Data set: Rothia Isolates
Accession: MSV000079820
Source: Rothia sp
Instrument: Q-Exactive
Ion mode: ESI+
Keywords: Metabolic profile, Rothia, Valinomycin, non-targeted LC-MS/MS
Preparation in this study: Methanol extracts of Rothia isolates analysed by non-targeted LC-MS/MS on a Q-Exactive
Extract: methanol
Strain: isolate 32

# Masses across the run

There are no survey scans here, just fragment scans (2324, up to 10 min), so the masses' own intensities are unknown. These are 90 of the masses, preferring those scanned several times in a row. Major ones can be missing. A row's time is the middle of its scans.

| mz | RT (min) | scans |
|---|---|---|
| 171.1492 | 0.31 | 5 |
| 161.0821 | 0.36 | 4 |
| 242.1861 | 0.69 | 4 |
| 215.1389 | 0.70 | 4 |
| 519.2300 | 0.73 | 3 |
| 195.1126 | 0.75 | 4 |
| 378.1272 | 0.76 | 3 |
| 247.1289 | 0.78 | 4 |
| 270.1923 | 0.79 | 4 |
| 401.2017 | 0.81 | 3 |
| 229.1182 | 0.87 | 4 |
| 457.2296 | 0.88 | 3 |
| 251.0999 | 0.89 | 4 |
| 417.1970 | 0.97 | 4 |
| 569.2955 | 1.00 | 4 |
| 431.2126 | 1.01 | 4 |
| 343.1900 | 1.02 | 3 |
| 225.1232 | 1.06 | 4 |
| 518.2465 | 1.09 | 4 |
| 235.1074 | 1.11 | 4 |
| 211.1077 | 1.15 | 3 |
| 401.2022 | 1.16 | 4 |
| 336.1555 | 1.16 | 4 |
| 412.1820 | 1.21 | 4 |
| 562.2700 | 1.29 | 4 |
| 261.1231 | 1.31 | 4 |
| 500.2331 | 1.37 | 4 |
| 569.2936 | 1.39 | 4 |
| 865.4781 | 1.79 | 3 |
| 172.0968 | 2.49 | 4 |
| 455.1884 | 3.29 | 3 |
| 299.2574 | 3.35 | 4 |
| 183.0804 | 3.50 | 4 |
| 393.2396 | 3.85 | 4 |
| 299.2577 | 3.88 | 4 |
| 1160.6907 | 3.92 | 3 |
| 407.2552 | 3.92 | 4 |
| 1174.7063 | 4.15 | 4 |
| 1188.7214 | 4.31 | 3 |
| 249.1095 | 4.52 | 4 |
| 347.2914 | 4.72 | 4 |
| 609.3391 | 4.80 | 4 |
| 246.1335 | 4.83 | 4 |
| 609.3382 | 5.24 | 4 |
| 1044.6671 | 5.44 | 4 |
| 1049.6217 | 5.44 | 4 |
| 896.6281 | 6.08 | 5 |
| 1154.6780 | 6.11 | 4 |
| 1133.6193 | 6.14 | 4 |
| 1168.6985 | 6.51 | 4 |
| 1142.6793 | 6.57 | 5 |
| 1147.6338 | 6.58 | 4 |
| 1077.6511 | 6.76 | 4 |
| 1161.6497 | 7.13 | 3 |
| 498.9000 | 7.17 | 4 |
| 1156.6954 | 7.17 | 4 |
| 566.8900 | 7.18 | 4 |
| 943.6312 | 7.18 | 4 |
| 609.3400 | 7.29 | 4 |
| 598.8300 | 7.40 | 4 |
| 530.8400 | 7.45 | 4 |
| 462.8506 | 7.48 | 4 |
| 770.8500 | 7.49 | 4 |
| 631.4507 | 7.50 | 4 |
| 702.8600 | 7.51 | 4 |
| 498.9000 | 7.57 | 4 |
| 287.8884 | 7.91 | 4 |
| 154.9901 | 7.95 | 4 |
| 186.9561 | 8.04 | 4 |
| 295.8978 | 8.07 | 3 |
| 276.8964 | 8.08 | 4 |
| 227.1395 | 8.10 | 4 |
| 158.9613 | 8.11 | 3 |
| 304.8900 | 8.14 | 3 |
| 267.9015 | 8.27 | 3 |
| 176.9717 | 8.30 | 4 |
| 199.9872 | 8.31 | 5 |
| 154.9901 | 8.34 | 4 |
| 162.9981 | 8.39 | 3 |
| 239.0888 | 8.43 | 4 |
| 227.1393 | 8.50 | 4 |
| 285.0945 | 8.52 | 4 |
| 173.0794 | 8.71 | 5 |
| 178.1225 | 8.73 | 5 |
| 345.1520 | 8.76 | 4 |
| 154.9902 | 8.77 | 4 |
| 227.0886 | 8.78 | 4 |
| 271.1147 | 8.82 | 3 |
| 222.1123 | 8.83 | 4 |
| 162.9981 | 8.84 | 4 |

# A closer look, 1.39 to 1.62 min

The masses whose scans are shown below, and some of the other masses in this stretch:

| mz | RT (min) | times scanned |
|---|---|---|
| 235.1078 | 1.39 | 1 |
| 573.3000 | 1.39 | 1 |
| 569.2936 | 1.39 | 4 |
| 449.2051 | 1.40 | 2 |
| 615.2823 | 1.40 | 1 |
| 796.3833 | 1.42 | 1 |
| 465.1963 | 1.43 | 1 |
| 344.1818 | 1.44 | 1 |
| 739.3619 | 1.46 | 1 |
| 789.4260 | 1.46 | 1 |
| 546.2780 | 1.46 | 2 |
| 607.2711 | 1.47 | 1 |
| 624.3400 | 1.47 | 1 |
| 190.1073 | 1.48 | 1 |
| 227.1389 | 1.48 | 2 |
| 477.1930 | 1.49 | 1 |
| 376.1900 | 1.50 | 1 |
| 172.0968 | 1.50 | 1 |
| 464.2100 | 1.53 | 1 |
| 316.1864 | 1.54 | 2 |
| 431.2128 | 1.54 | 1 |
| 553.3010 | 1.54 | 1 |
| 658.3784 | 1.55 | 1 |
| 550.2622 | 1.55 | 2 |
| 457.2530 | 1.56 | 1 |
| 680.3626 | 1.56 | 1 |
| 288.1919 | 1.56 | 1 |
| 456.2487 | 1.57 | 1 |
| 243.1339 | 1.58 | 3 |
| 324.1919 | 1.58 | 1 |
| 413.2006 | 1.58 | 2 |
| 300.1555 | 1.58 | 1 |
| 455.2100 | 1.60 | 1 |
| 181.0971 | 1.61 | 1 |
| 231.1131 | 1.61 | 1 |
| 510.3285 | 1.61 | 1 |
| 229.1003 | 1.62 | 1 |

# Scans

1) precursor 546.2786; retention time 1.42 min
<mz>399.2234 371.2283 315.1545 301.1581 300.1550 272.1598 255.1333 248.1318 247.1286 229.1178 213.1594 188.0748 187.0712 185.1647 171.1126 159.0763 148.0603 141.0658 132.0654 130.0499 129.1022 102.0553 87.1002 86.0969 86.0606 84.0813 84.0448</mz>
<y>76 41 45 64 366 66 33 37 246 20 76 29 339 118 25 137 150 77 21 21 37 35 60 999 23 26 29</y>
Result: Likely formula C23H39N5O10 ([M+H]+, ion C23H40N5O10+). (p = 0.97).
Annotated peaks:
  86.0969: C5H12N+
  141.0658: C6H9N2O2+
  148.0603: C5H10NO4+
  159.0763: C6H11N2O3+
  185.1647: C10H21N2O+
  187.0712: C7H11N2O4+
  213.1594: C11H21N2O2+
  247.1286: C10H19N2O5+
  272.1598: C12H22N3O4+
  300.1550: C13H22N3O5+
  315.1545: C14H23N2O6+

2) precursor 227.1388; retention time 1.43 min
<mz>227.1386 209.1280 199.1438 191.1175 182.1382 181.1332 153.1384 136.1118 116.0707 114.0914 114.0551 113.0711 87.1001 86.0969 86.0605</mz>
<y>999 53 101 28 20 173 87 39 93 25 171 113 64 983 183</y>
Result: Likely formula C11H18N2O3 ([M+H]+, ion C11H19N2O3+). (p = 0.95). Class: Carboxylic acids and derivatives.
Possible structures for C11H18N2O3 [M+H]+ (probability):
  CC(C)CC1NC(=O)C2C(O)CCN2C1=O 27%
  cyclo(L-Leu-L-4-Hyp), CC(C)CC1NC(=O)C2CC(O)CN2C1=O 12%
  cyclo(2-Hydroxy-Pro-Leu), CC(C)CC1NC(=O)C2(O)CCCN2C1=O 9%
  CCC(C)C1NC(=O)C2C(O)CCN2C1=O 6%
  CC(C)CC1N=C(O)C2CCC(O)N2C1=O 6%
  other 40%
Annotated peaks:
  86.0605: C4H8NO+
  86.0969: C5H12N+
  113.0711: C5H9N2O+
  114.0551: C5H8NO2+
  116.0707: C5H10NO2+
  153.1384: C9H17N2+
  181.1332: C10H17N2O+
  199.1438: C10H19N2O2+
  209.1280: C11H17N2O2+
  227.1386: C11H19N2O3+ precursor

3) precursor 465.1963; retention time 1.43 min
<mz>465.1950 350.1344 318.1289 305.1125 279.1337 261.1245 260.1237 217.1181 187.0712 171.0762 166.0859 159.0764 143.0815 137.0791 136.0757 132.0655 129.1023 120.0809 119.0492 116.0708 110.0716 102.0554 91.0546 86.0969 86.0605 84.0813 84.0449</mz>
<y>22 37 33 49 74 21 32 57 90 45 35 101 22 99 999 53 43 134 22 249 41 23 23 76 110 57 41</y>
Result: Likely formula C21H28N4O8 ([M+H]+, ion C21H29N4O8+). (p = 0.94).
Annotated peaks:
  84.0449: C4H6NO+
  84.0813: C5H10N+
  86.0605: C4H8NO+
  86.0969: C5H12N+
  110.0716: C5H8N3+
  116.0708: C5H10NO2+
  120.0809: C8H10N+
  129.1023: C6H13N2O+
  132.0655: C5H10NO3+
  136.0757: C8H10NO+
  159.0764: C6H11N2O3+
  171.0762: C7H11N2O3+
  187.0712: C7H11N2O4+
  217.1181: C9H17N2O4+
  279.1337: C14H19N2O4+
  305.1125: C15H17N2O5+
  465.1950: C21H29N4O8+ precursor

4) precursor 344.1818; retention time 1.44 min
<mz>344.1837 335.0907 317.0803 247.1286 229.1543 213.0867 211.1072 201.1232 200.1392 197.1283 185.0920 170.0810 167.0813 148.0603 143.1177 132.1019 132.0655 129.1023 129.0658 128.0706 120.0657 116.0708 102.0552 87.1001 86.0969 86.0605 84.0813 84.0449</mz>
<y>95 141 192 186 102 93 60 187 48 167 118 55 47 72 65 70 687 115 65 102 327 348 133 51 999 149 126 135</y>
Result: Best ion formula, uncertain: C15H26N3O6+. (p = 0.82).
Annotated peaks:
  84.0449: C4H6NO+
  84.0813: C5H10N+
  86.0605: C4H8NO+
  86.0969: C5H12N+
  102.0552: C4H8NO2+
  116.0708: C5H10NO2+
  120.0657: C4H10NO3+
  128.0706: C6H10NO2+
  129.0658: C5H9N2O2+
  129.1023: C6H13N2O+
  132.0655: C5H10NO3+
  132.1019: C6H14NO2+
  143.1177: C7H15N2O+
  148.0603: C5H10NO4+
  167.0813: C8H11N2O2+
  170.0810: C8H12NO3+
  185.0920: C8H13N2O3+
  197.1283: C10H17N2O2+
  200.1392: C9H18N3O2+
  201.1232: C9H17N2O3+
  211.1072: C10H15N2O3+
  213.0867: C9H13N2O4+
  229.1543: C11H21N2O3+
  247.1286: C10H19N2O5+
  344.1837: C15H26N3O6+ precursor

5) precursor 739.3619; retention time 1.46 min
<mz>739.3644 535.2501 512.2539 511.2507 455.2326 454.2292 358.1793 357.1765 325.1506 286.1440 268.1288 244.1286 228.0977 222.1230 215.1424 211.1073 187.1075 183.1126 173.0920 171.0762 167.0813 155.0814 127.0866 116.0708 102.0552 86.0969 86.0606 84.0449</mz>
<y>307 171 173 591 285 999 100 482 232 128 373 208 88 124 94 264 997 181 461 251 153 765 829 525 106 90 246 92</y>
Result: Low-mass fragments fit 173.0920 C7H13N2O3+, 171.0762 C7H11N2O3+, 167.0813 C8H11N2O2+, 155.0814 C7H11N2O2+, 127.0866 C6H11N2O+, 116.0708 C5H10NO2+, 102.0552 C4H8NO2+, 86.0969 C5H12N+, 86.0606 C4H8NO+, 84.0449 C4H6NO+.

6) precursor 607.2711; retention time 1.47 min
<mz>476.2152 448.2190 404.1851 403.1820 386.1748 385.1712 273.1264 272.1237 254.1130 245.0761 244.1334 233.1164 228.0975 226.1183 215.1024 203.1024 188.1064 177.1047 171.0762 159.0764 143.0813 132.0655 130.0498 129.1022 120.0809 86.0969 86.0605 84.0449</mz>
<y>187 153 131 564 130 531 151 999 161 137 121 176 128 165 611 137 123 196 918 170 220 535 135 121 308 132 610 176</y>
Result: Likely formula C27H38N6O10 ([M+H]+, ion C27H39N6O10+). (p = 0.96). Class: Carboxylic acids and derivatives.
Possible structures for C27H38N6O10 [M+H]+ (probability):
  CC(O)C(NC(=O)CNC(=O)C1CC(O)CN1C(=O)C(Cc1ccccc1)NC(=O)CN)C(=O)N1CC(O)CC1C(=O)O (in silico) 18%
  other 82%
Annotated peaks:
  84.0449: C4H6NO+
  86.0605: C4H8NO+
  86.0969: C5H12N+
  120.0809: C8H10N+
  129.1022: C6H13N2O+
  130.0498: C5H8NO3+
  132.0655: C5H10NO3+
  143.0813: C6H11N2O2+
  159.0764: C6H11N2O3+
  171.0762: C7H11N2O3+
  188.1064: C12H14NO+
  203.1024: C8H15N2O4+
  215.1024: C9H15N2O4+
  226.1183: C10H16N3O3+
  228.0975: C9H14N3O4+
  233.1164: C14H17O3+
  244.1334: C15H18NO2+
  245.0761: C9H13N2O6+
  254.1130: C11H16N3O4+
  272.1237: C11H18N3O5+
  385.1712: C16H25N4O7+
  403.1820: C16H27N4O8+

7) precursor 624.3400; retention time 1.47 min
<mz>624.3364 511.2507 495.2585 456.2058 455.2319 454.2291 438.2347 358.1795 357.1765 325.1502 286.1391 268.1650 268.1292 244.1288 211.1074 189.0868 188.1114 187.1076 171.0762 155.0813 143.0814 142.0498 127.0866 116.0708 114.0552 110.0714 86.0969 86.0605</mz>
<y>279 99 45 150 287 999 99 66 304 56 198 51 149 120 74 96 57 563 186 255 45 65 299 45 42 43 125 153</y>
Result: Low-mass fragments fit 171.0762 C7H11N2O3+, 155.0813 C7H11N2O2+, 142.0498 C6H8NO3+, 127.0866 C6H11N2O+, 86.0969 C5H12N+, 86.0605 C4H8NO+.

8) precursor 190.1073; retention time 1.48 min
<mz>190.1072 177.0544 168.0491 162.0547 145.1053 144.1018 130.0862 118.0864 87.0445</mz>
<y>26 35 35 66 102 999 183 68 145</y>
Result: Ion formula C8H16NO4+; adduct and structure open. (p = 1.00). Class: Carboxylic acids and derivatives.
Annotated peaks:
  87.0445: C4H7O2+
  118.0864: C5H12NO2+
  130.0862: C6H12NO2+
  144.1018: C7H14NO2+
  190.1072: C8H16NO4+ precursor

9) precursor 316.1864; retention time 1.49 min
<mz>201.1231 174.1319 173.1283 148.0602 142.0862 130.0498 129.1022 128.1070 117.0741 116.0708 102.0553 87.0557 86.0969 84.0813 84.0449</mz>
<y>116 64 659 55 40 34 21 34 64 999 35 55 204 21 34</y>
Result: Ion formula C14H26N3O5+; adduct and structure open. (p = 1.00). Class: Carboxylic acids and derivatives.
Annotated peaks:
  86.0969: C5H12N+
  87.0557: C3H7N2O+
  116.0708: C5H10NO2+
  148.0602: C5H10NO4+
  173.1283: C8H17N2O2+
  201.1231: C9H17N2O3+

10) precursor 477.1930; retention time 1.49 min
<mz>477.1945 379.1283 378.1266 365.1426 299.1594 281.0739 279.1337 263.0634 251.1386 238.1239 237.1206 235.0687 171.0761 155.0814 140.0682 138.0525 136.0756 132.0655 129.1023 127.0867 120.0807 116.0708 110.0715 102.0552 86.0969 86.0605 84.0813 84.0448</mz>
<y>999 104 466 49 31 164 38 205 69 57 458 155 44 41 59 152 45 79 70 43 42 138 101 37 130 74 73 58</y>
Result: Likely formula C20H30N4O8 ([M+Na]+, ion C20H30N4NaO8+). (p = 0.94). Class: Polypeptides.
Possible structures for C20H30N4O8 [M+Na]+ (probability):
  CC(C)C(NC(=O)C1CCCN1C(=O)C(CCC(=O)O)NC(=O)C1CCC(=O)N1)C(=O)O (in silico) 17%
  other 83%
Annotated peaks:
  84.0448: C4H6NO+
  84.0813: C5H10N+
  86.0605: C4H8NO+
  86.0969: C5H12N+
  102.0552: C4H8NO2+
  110.0715: C5H8N3+
  116.0708: C5H10NO2+
  120.0807: C8H10N+
  127.0867: C6H11N2O+
  129.1023: C6H13N2O+
  132.0655: C5H10NO3+
  136.0756: C8H10NO+
  138.0525: C5H9NNaO2+
  140.0682: C5H11NNaO2+
  155.0814: C7H11N2O2+
  171.0761: C7H11N2O3+
  235.0687: C9H12N2NaO4+
  237.1206: C10H18N2NaO3+
  251.1386: C13H19N2O3+
  263.0634: C10H12N2NaO5+
  279.1337: C14H19N2O4+
  281.0739: C10H14N2NaO6+
  299.1594: C14H23N2O5+
  365.1426: C14H22N4NaO6+
  378.1266: C15H21N3NaO7+
  477.1945: C20H30N4NaO8+ precursor

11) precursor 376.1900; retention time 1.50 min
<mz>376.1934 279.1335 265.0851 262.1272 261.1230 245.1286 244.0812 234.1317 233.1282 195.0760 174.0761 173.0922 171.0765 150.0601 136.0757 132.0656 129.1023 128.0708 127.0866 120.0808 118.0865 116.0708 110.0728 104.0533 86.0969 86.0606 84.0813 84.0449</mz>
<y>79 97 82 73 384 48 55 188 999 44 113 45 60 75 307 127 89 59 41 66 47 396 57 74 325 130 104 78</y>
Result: Tentative formulas, best first: C16H30N3O5S+, score 0.53. The first would be C16H29N3O5S as [M+H]+. If C16H30N3O5S+: peaks explained: 279.1335 C14H19N2O4+, 265.0851 C9H17N2O5S+, 261.1230 C14H17N2O3+, 245.1286 C14H17N2O2+, 233.1282 C13H17N2O2+, 195.0760 C9H11N2O3+, 174.0761 C7H12NO4+, 173.0922 C7H13N2O3+, 171.0765 C7H11N2O3+, 136.0757 C8H10NO+, 132.0656 C5H10NO3+, 129.1023 C6H13N2O+, 128.0708 C6H10NO2+, 127.0866 C6H11N2O+, 120.0808 C8H10N+, 118.0865 C5H12NO2+, 116.0708 C5H10NO2+, 104.0533 C4H10NS+, 86.0969 C5H12N+, 86.0606 C4H8NO+, 84.0813 C5H10N+, 84.0449 C4H6NO+.

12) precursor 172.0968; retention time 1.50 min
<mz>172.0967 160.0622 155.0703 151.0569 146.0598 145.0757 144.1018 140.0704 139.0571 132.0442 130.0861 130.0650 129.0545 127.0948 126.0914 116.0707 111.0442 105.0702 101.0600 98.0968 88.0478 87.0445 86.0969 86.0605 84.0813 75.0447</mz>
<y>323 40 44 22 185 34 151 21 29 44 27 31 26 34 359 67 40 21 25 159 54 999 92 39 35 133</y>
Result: Likely formula C8H13NO3 ([M+H]+, ion C8H14NO3+). (p = 0.87).
Annotated peaks:
  75.0447: C3H7O2+
  86.0969: C5H12N+
  87.0445: C4H7O2+
  98.0968: C6H12N+
  116.0707: C5H10NO2+
  126.0914: C7H12NO+
  144.1018: C7H14NO2+
  155.0703: C8H11O3+
  172.0967: C8H14NO3+ precursor

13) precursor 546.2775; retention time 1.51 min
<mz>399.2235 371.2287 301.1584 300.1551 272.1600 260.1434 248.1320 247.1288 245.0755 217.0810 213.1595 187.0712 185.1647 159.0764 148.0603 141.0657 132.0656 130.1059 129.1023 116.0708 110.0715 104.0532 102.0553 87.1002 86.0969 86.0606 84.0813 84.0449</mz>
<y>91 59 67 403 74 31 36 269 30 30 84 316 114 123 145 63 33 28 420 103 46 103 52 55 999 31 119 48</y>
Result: Likely formula C23H39N5O10 ([M+H]+, ion C23H40N5O10+). (p = 0.92). Class: Carboxylic acids and derivatives.
Possible structures for C23H39N5O10 [M+H]+ (probability):
  CCC(C)C(NC(=O)C(CCC(=O)O)NC(=O)CN)C(=O)NC(C(=O)NC(CCC(=O)O)C(=O)O)C(C)C (in silico) 13%
  other 87%
Annotated peaks:
  84.0449: C4H6NO+
  84.0813: C5H10N+
  86.0969: C5H12N+
  102.0553: C4H8NO2+
  110.0715: C5H8N3+
  116.0708: C5H10NO2+
  129.1023: C6H13N2O+
  141.0657: C6H9N2O2+
  148.0603: C5H10NO4+
  159.0764: C6H11N2O3+
  185.1647: C10H21N2O+
  187.0712: C7H11N2O4+
  213.1595: C11H21N2O2+
  247.1288: C10H19N2O5+
  272.1600: C12H22N3O4+
  300.1551: C13H22N3O5+

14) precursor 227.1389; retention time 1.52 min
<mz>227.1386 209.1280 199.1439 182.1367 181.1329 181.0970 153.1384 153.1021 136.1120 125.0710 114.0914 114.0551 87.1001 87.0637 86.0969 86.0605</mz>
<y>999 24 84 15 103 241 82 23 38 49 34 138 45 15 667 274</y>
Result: Likely formula C11H18N2O3 ([M+H]+, ion C11H19N2O3+). (p = 0.96). Class: Carboxylic acids and derivatives.
Possible structures for C11H18N2O3 [M+H]+ (probability):
  cyclo(2-Hydroxy-Pro-Leu), CC(C)CC1NC(=O)C2(O)CCCN2C1=O 13%
  CC(C)CC1NC(=O)C2C(O)CCN2C1=O 10%
  CC(C)CC1N=C(O)C2CCC(O)N2C1=O 5%
  CCC(C)C1NC(=O)C2CCC(O)N2C1=O 4%
  other 68%
Annotated peaks:
  86.0605: C4H8NO+
  86.0969: C5H12N+
  114.0551: C5H8NO2+
  114.0914: C6H12NO+
  125.0710: C6H9N2O+
  136.1120: C9H14N+
  153.1384: C9H17N2+
  181.0970: C9H13N2O2+
  181.1329: C10H17N2O+
  199.1439: C10H19N2O2+
  227.1386: C11H19N2O3+ precursor

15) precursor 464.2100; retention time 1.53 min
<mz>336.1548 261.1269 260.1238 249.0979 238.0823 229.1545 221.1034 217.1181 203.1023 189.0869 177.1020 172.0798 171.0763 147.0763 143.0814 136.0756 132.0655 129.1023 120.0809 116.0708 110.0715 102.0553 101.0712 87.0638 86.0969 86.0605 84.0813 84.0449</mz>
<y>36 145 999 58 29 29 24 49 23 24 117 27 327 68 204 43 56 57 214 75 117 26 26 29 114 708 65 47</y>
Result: Low-mass fragments fit 171.0763 C7H11N2O3+, 147.0763 C5H11N2O3+, 143.0814 C6H11N2O2+, 132.0655 C5H10NO3+, 129.1023 C6H13N2O+, 120.0809 C8H10N+, 116.0708 C5H10NO2+, 110.0715 C5H8N3+, 86.0969 C5H12N+, 86.0605 C4H8NO+, 84.0813 C5H10N+. Often a marker: 120.0809 (phenylalanine immonium); isomers are possible.

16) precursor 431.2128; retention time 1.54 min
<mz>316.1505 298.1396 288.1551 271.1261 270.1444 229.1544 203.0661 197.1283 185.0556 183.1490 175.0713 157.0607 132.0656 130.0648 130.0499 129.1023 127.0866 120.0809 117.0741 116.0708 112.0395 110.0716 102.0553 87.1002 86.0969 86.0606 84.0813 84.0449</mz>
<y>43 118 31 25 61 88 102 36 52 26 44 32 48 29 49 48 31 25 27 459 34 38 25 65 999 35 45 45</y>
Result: Likely formula C18H30N4O8 ([M+H]+, ion C18H31N4O8+). (p = 0.96).
Possible structures for C18H30N4O8 [M+H]+ (probability):
  CC(C)CC(NC(=O)C(CO)NC(=O)C(N)CC(=O)O)C(=O)N1CCCC1C(=O)O (in silico) 5%
  CCC(C)C(NC(=O)C(CO)NC(=O)C(N)CC(=O)O)C(=O)N1CCCC1C(=O)O (in silico) 5%
  CC(C)CC(NC(=O)C(CC(=O)O)NC(=O)C(N)CO)C(=O)N1CCCC1C(=O)O (in silico) 4%
  other 86%
Annotated peaks:
  84.0449: C4H6NO+
  84.0813: C5H10N+
  86.0969: C5H12N+
  116.0708: C5H10NO2+
  129.1023: C6H13N2O+
  130.0499: C5H8NO3+
  132.0656: C5H10NO3+
  175.0713: C6H11N2O4+
  185.0556: C7H9N2O4+
  203.0661: C7H11N2O5+
  229.1544: C11H21N2O3+
  270.1444: C12H20N3O4+
  298.1396: C13H20N3O5+
  316.1505: C13H22N3O6+

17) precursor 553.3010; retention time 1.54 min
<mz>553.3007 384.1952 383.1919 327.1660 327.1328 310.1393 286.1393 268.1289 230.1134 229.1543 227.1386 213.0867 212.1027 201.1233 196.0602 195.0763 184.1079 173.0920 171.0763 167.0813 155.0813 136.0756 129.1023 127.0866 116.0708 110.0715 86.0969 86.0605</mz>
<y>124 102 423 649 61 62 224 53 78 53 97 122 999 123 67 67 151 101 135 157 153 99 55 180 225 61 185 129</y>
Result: Tentative formulas, best first: C30H41N4O6+, score 0.18. Low-mass fragments fit 173.0920 C7H13N2O3+, 171.0763 C7H11N2O3+, 167.0813 C8H11N2O2+, 155.0813 C7H11N2O2+, 136.0756 C8H10NO+, 129.1023 C6H13N2O+, 127.0866 C6H11N2O+, 116.0708 C5H10NO2+, 110.0715 C5H8N3+, 86.0969 C5H12N+, 86.0605 C4H8NO+. Often a marker: 86.0969 (leucine or isoleucine immonium); isomers are possible.

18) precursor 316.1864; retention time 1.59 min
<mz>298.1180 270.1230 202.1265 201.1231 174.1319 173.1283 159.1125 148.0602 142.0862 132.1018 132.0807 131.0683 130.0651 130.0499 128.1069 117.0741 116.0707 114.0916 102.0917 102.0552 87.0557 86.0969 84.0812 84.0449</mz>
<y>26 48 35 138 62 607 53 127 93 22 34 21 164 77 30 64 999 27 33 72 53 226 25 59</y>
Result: Likely formula C14H25N3O5 ([M+H]+, ion C14H26N3O5+). (p = 0.94). Class: Carboxylic acids and derivatives.
Possible structures for C14H25N3O5 [M+H]+ (probability):
  Ser-Ile-Pro, CCC(C)C(NC(=O)C(N)CO)C(=O)N1CCCC1C(=O)O 22%
  Ser-Leu-Pro, CC(C)CC(NC(=O)C(N)CO)C(=O)N1CCCC1C(=O)O 17%
  other 61%
Annotated peaks:
  84.0449: C4H6NO+
  86.0969: C5H12N+
  87.0557: C3H7N2O+
  102.0552: C4H8NO2+
  116.0707: C5H10NO2+
  130.0499: C5H8NO3+
  130.0651: C9H8N+
  142.0862: C7H12NO2+
  148.0602: C5H10NO4+
  159.1125: C7H15N2O2+
  173.1283: C8H17N2O2+
  201.1231: C9H17N2O3+

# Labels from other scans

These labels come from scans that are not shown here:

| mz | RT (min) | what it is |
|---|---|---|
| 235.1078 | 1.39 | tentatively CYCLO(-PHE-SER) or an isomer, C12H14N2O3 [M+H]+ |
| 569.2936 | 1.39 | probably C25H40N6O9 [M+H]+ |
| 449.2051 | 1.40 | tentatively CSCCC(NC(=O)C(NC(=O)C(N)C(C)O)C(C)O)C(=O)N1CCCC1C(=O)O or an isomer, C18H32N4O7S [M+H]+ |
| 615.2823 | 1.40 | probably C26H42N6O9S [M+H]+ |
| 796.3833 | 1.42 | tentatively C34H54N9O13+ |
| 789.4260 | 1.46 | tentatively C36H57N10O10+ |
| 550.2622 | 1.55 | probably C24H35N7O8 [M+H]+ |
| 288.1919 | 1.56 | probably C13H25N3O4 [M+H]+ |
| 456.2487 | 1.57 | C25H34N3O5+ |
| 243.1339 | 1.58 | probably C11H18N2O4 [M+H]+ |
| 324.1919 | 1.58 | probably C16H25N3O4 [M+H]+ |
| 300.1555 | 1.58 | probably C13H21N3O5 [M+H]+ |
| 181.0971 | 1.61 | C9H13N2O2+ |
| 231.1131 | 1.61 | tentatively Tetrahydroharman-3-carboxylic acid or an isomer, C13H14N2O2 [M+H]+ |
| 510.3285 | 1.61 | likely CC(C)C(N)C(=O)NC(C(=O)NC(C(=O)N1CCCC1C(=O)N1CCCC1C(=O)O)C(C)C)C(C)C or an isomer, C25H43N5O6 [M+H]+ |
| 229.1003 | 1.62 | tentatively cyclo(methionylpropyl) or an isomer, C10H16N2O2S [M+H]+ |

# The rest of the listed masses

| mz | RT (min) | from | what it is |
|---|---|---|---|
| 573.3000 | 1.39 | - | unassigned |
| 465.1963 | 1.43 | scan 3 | probably C21H28N4O8 [M+H]+ |
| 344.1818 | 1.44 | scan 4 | tentatively C15H26N3O6+ |
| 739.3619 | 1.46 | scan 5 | unassigned |
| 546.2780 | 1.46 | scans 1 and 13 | probably C23H39N5O10 [M+H]+ |
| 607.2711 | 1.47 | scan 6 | probably C27H38N6O10 [M+H]+ |
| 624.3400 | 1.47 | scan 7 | unassigned |
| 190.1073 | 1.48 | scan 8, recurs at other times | C8H16NO4+ (perhaps background, or a peak's tail) |
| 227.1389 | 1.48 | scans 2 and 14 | probably C11H18N2O3 [M+H]+ |
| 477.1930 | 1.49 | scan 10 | probably C20H30N4O8 [M+Na]+ |
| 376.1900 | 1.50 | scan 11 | unassigned |
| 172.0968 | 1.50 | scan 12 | probably C8H13NO3 [M+H]+ |
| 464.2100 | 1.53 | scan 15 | unassigned |
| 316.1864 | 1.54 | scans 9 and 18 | probably C14H25N3O5 [M+H]+ |
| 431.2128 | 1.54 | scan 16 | probably C18H30N4O8 [M+H]+ |
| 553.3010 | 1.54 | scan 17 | unassigned |
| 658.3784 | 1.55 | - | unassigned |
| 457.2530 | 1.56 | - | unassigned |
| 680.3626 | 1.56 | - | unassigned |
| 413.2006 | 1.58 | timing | probably [M+H-H2O]+ of the molecule that gives 431.2128 (C18H30N4O8) |
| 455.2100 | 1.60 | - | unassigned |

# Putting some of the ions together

- At 1.54 min, 2 masses probably come from one molecule, C18H30N4O8: 431.2128 [M+H]+ and 413.2006 [M+H-H2O]+.